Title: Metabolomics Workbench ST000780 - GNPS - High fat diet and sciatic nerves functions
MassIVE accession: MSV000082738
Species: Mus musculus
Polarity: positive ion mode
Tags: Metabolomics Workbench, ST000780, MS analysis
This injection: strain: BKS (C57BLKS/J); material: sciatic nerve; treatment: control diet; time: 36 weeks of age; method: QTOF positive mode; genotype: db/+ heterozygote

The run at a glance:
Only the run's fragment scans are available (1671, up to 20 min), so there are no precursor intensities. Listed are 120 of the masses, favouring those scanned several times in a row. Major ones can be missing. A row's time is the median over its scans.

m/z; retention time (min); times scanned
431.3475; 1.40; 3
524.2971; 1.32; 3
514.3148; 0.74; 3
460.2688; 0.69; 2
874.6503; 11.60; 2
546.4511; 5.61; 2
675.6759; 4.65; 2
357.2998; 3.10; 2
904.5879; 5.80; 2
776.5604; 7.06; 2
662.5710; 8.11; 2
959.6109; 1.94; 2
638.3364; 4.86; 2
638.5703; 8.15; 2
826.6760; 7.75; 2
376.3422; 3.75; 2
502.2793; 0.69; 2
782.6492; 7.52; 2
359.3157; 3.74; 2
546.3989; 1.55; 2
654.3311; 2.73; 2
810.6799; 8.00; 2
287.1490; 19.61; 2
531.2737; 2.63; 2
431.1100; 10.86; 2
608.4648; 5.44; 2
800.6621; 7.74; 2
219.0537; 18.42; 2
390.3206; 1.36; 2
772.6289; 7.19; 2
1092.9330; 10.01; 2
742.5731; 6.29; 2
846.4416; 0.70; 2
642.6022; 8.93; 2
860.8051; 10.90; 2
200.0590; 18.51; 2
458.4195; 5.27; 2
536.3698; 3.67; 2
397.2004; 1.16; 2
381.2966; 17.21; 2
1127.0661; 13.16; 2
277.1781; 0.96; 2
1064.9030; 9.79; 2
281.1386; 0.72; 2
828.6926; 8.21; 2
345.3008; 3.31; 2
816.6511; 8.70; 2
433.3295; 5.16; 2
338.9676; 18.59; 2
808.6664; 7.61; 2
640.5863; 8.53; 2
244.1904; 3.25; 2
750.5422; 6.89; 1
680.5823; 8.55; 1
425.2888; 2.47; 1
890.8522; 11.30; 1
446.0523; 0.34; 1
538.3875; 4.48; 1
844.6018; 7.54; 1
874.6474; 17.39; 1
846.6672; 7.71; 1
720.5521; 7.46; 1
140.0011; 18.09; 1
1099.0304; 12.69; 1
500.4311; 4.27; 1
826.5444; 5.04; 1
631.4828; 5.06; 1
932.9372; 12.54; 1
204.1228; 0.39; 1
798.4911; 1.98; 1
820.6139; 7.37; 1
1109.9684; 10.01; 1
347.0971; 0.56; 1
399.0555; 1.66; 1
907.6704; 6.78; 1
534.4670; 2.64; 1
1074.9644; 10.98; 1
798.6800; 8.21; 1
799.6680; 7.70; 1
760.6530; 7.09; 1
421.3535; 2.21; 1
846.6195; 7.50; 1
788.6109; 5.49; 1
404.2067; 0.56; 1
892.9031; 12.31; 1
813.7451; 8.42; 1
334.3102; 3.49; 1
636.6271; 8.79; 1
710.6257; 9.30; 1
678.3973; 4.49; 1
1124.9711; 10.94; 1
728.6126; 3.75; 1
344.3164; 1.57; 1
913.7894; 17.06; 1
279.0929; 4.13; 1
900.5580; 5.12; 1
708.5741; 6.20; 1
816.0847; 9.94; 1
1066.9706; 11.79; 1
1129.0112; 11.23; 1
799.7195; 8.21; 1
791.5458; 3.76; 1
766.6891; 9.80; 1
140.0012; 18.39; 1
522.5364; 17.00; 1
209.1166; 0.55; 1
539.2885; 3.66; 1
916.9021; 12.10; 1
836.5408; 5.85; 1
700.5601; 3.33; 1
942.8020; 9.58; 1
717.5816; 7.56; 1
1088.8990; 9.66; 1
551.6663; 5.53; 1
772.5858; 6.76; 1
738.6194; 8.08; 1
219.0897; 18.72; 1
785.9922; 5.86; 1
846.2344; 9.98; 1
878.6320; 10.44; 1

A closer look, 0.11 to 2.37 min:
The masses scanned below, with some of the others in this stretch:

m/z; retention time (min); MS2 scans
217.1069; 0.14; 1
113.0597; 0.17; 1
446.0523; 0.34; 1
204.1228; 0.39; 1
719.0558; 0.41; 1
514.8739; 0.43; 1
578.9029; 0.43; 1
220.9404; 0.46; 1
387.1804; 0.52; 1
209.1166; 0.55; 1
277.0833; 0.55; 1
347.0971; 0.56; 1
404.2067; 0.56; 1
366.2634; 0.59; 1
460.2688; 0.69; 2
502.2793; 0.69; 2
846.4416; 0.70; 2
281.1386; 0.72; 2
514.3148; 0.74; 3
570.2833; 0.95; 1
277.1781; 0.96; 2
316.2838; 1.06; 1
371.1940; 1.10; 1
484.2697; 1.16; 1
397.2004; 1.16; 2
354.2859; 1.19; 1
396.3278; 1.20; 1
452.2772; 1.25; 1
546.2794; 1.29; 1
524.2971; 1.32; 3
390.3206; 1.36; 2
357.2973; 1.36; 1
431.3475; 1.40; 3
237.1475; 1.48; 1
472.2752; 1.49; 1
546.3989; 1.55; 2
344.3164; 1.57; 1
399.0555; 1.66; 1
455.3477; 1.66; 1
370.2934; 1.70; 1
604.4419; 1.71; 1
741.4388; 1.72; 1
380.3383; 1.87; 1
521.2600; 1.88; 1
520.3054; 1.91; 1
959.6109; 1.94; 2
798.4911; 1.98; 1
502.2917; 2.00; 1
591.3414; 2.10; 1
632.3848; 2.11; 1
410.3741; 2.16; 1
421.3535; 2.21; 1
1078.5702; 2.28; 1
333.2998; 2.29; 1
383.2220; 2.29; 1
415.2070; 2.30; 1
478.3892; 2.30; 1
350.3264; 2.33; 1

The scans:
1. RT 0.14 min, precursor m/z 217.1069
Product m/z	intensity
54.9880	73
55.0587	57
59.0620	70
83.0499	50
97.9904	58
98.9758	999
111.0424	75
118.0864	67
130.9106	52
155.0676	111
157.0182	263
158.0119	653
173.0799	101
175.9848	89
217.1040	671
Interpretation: Best ion formula, uncertain: C10H17O5+. The call may need more than this one scan.

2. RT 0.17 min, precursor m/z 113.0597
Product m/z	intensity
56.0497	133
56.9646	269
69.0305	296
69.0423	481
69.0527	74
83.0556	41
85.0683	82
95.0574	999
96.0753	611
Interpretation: Composition C6H9O2+; not identified further. May be an in-source fragment.

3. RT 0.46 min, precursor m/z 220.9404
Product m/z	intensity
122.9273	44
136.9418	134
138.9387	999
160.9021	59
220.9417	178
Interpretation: Reads as inorganic or metal-containing ion.

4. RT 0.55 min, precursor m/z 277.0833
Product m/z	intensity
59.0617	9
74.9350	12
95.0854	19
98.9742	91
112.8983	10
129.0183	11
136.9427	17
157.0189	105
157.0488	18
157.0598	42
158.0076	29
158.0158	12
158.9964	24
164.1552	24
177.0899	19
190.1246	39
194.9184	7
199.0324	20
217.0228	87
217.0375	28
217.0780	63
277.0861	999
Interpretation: Fragments with one fitting formula: 95.0854 C7H11+, 59.0617 C2H7N2+.

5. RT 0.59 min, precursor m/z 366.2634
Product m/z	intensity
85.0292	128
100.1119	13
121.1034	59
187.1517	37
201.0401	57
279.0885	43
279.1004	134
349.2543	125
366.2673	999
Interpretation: Best ion formula, uncertain: C21H36NO4+.

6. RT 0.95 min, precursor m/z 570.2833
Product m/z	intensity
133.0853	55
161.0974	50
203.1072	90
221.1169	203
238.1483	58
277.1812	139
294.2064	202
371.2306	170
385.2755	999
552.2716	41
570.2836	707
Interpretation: A weak lead: LPS 22:6, C28H44NO9P, [M+H]+.
Assigned peaks:
- 133.0853 = C6H13O3+
- 161.0974 = C11H13O+
- 203.1072 = C13H15O2+
- 221.1169 = C13H17O3+
- 277.1812 = C17H25O3+
- 294.2064 = C17H28NO3+
- 385.2755 = C25H37O3+
- 552.2716 = C28H43NO8P+ loss of H2O
- 570.2836 = C28H45NO9P+ precursor

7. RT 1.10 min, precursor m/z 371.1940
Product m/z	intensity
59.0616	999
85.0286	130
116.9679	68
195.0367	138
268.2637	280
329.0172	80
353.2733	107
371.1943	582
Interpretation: Fragments with one fitting formula: 85.0286 C4H5O2+, 59.0616 C2H7N2+.

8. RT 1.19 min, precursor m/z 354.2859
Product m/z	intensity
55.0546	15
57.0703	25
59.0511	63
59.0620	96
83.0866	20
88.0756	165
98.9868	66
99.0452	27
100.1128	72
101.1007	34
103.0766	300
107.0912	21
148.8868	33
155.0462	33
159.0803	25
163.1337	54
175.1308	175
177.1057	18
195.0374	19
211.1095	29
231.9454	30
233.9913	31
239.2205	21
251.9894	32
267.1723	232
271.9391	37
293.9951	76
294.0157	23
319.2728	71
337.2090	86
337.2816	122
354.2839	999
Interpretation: Fragments with one fitting formula: 163.1337 C8H19O3+, 103.0766 C5H11O2+, 100.1128 C6H14N+, 99.0452 C5H7O2+, 88.0756 C4H10NO+, 83.0866 C6H11+, 57.0703 C4H9+.

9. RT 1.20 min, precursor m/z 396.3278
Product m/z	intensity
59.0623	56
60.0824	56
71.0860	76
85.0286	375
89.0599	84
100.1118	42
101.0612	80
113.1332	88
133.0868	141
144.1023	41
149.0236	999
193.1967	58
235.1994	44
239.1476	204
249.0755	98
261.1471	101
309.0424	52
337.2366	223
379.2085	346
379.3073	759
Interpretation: Ion C20H46NO6+, likely [M+NH4]+ of C20H42O6; structure open.

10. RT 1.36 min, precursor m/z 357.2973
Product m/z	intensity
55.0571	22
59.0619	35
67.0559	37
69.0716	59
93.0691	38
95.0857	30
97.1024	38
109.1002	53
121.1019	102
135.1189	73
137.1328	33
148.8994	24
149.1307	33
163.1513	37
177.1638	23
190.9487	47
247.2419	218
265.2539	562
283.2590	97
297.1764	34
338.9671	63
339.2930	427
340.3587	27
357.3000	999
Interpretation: Ion C21H41O4+, likely [M+H]+ of C21H40O4; structure open. Likely class: Glycerolipids. A better scan would help confirm this.
Assigned peaks:
- 93.0691 = C7H9+
- 95.0857 = C7H11+
- 97.1024 = C7H13+
- 121.1019 = C9H13+
- 137.1328 = C10H17+
- 177.1638 = C13H21+
- 247.2419 = C18H31+
- 265.2539 = C18H33O+ loss of C3H8O3
- 357.3000 = C21H41O4+ precursor

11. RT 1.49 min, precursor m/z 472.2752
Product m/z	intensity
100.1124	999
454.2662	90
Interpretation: Tentative formulas, best first: C20H42NO11+, score 0.82; C24H42NO6S+, score 0.11. Assuming C20H42NO11+: peaks explained: 454.2662 C20H40NO10+, 100.1124 C6H14N+.

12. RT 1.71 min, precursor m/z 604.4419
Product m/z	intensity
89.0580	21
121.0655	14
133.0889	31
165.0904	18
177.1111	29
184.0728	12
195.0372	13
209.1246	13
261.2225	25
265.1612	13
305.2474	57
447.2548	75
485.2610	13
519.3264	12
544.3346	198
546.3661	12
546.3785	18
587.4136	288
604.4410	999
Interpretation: Ion C32H62NO9+, likely [M+NH4]+ of C32H58O9; structure open. A better scan would help confirm this.
Candidates for C32H58O9 [M+NH4]+, with the chance of each:
- CCCCCCCCCCc1ccc(OCCOCCOCCOCCOCCOCCOCCOCCO)cc1 (in silico) (0.11)
- not listed (0.89)
Assigned peaks:
- 121.0655 = C8H9O+
- 165.0904 = C10H13O2+
- 261.2225 = C18H29O+
- 265.1612 = C19H21O+
- 305.2474 = C20H33O2+
- 546.3661 = C28H52NO9+ loss of C4H10
- 587.4136 = C32H59O9+ loss of NH3
- 604.4410 = C32H62NO9+ precursor

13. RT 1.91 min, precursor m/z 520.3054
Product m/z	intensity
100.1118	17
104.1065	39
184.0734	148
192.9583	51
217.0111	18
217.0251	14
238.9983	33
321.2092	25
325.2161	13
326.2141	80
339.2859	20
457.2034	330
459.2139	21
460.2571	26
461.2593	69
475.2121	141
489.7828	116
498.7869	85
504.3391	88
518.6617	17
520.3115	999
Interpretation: Fragments with one fitting formula: 104.1065 C5H14NO+, 100.1118 C6H14N+.

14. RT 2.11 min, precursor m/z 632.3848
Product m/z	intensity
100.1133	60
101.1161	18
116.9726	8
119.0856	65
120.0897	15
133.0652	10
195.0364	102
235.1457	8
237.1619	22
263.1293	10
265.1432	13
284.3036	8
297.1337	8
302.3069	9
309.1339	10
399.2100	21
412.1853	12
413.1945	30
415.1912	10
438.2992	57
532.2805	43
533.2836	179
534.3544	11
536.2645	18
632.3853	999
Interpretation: Fragments with one fitting formula: 119.0856 C9H11+, 100.1133 C6H14N+.

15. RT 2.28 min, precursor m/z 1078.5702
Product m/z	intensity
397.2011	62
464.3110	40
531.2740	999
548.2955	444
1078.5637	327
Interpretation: Best ion formula, uncertain: C66H80NO12+. This ion alone may not settle the call. Some main peaks are unassigned, so the spectrum may be mixed.

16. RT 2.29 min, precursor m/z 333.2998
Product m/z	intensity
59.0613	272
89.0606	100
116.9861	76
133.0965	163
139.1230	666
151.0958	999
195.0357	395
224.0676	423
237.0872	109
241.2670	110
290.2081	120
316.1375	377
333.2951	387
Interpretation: Best ion formula, uncertain: C19H41O4+. A better scan would help confirm this.

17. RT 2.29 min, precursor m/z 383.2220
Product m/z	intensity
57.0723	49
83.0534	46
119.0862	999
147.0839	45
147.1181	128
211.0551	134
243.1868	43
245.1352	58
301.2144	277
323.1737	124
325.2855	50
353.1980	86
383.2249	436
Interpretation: Fragments with one fitting formula: 147.1181 C11H15+, 119.0862 C9H11+.

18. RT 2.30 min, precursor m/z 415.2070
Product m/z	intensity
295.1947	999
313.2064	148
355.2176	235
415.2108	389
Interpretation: Best ion formula, uncertain: C22H32NaO6+. This ion alone may not settle the call. Some main peaks are unassigned, so the spectrum may be mixed.

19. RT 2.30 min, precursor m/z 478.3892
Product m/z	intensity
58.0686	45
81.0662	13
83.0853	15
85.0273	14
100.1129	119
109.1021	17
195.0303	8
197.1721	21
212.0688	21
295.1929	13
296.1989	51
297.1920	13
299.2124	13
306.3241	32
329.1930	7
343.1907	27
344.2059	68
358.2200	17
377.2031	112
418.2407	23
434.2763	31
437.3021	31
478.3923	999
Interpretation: Fragments with one fitting formula: 109.1021 C8H13+, 100.1129 C6H14N+, 83.0853 C6H11+.

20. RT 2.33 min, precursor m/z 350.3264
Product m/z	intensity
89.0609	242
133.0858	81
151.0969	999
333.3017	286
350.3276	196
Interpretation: Tentatively 2-[2-(2-tridecoxyethoxy)ethoxy]ethanol, CCCCCCCCCCCCCOCCOCCOCCO or a related isomer (C19H40O4, [M+NH4]+). Likely class: Organooxygen compounds.
Assigned peaks:
- 151.0969 = C6H15O4+
- 333.3017 = C19H41O4+ loss of NH3
- 350.3276 = C19H44NO4+ precursor

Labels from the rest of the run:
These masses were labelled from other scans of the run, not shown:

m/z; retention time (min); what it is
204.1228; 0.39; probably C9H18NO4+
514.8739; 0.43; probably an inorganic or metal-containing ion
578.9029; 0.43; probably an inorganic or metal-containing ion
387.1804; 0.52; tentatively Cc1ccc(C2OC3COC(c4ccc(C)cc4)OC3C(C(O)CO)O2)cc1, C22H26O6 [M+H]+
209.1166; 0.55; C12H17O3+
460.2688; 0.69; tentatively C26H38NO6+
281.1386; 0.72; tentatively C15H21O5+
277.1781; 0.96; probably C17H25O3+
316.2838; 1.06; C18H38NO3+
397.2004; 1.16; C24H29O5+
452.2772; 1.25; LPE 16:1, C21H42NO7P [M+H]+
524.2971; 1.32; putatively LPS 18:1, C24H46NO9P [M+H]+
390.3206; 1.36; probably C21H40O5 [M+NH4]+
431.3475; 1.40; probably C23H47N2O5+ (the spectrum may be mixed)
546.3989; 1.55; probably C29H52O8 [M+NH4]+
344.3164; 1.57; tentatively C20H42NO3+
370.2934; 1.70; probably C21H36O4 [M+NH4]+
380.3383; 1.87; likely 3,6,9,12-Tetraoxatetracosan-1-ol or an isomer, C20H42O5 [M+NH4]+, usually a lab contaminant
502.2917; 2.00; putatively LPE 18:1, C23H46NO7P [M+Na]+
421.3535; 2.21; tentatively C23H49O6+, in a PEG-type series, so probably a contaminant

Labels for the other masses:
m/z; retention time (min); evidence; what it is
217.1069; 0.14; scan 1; tentatively C10H17O5+
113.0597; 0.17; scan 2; probably C6H9O2+
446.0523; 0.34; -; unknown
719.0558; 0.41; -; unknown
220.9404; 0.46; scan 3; probably an inorganic or metal-containing ion
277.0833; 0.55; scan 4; unknown
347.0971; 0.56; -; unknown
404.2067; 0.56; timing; probably [M+NH4]+ of the molecule that gives 387.1804 (C22H26O6)
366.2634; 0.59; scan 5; tentatively C21H36NO4+
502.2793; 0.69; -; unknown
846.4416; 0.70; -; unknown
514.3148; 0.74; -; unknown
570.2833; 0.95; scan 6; tentatively LPS 22:6, C28H44NO9P [M+H]+
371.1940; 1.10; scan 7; unknown
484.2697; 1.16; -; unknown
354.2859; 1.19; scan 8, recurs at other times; unknown (perhaps background, or a peak's tail)
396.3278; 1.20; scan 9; probably C20H42O6 [M+NH4]+
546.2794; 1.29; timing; probably [M+Na]+ of the molecule that gives 524.2971 (putatively LPS 18:1)
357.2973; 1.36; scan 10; probably C21H40O4 [M+H]+
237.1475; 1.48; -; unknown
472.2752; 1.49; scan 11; unknown
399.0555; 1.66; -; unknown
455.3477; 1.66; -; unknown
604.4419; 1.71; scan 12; probably C32H58O9 [M+NH4]+
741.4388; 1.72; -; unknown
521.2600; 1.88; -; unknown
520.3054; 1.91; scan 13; unknown
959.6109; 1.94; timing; probably [2M+H]+ of the molecule that gives 502.2917 (putatively LPE 18:1)
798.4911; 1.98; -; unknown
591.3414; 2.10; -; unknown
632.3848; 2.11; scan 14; unknown
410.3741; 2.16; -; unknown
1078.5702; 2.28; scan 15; tentatively C66H80NO12+ (the spectrum may be mixed)
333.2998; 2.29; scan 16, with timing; probably [M+H]+ of the molecule that gives 350.3264 (tentatively 2-[2-(2-tridecoxyethoxy)ethoxy]ethanol or an isomer), usually a lab contaminant
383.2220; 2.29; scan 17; unknown
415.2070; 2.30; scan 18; tentatively C22H32NaO6+ (the spectrum may be mixed)
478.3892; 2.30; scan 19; unknown
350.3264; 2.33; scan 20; tentatively 2-[2-(2-tridecoxyethoxy)ethoxy]ethanol or an isomer, C19H40O4 [M+NH4]+, usually a lab contaminant

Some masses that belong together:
- At 0.52 min, 2 masses probably come from one molecule, tentatively Cc1ccc(C2OC3COC(c4ccc(C)cc4)OC3C(C(O)CO)O2)cc1 (C22H26O6): 387.1804 [M+H]+ and 404.2067 [M+NH4]+.
- At 1.32 min, 2 masses probably come from one molecule, putatively LPS 18:1 (C24H46NO9P): 524.2971 [M+H]+ and 546.2794 [M+Na]+.
- At 2.00 min, 2 masses probably come from one molecule, putatively LPE 18:1 (C23H46NO7P): 502.2917 [M+Na]+ and 959.6109 [2M+H]+.
- At 2.33 min, 2 masses probably come from one molecule, tentatively 2-[2-(2-tridecoxyethoxy)ethoxy]ethanol or an isomer (C19H40O4), usually a lab contaminant: 350.3264 [M+NH4]+ and 333.2998 [M+H]+.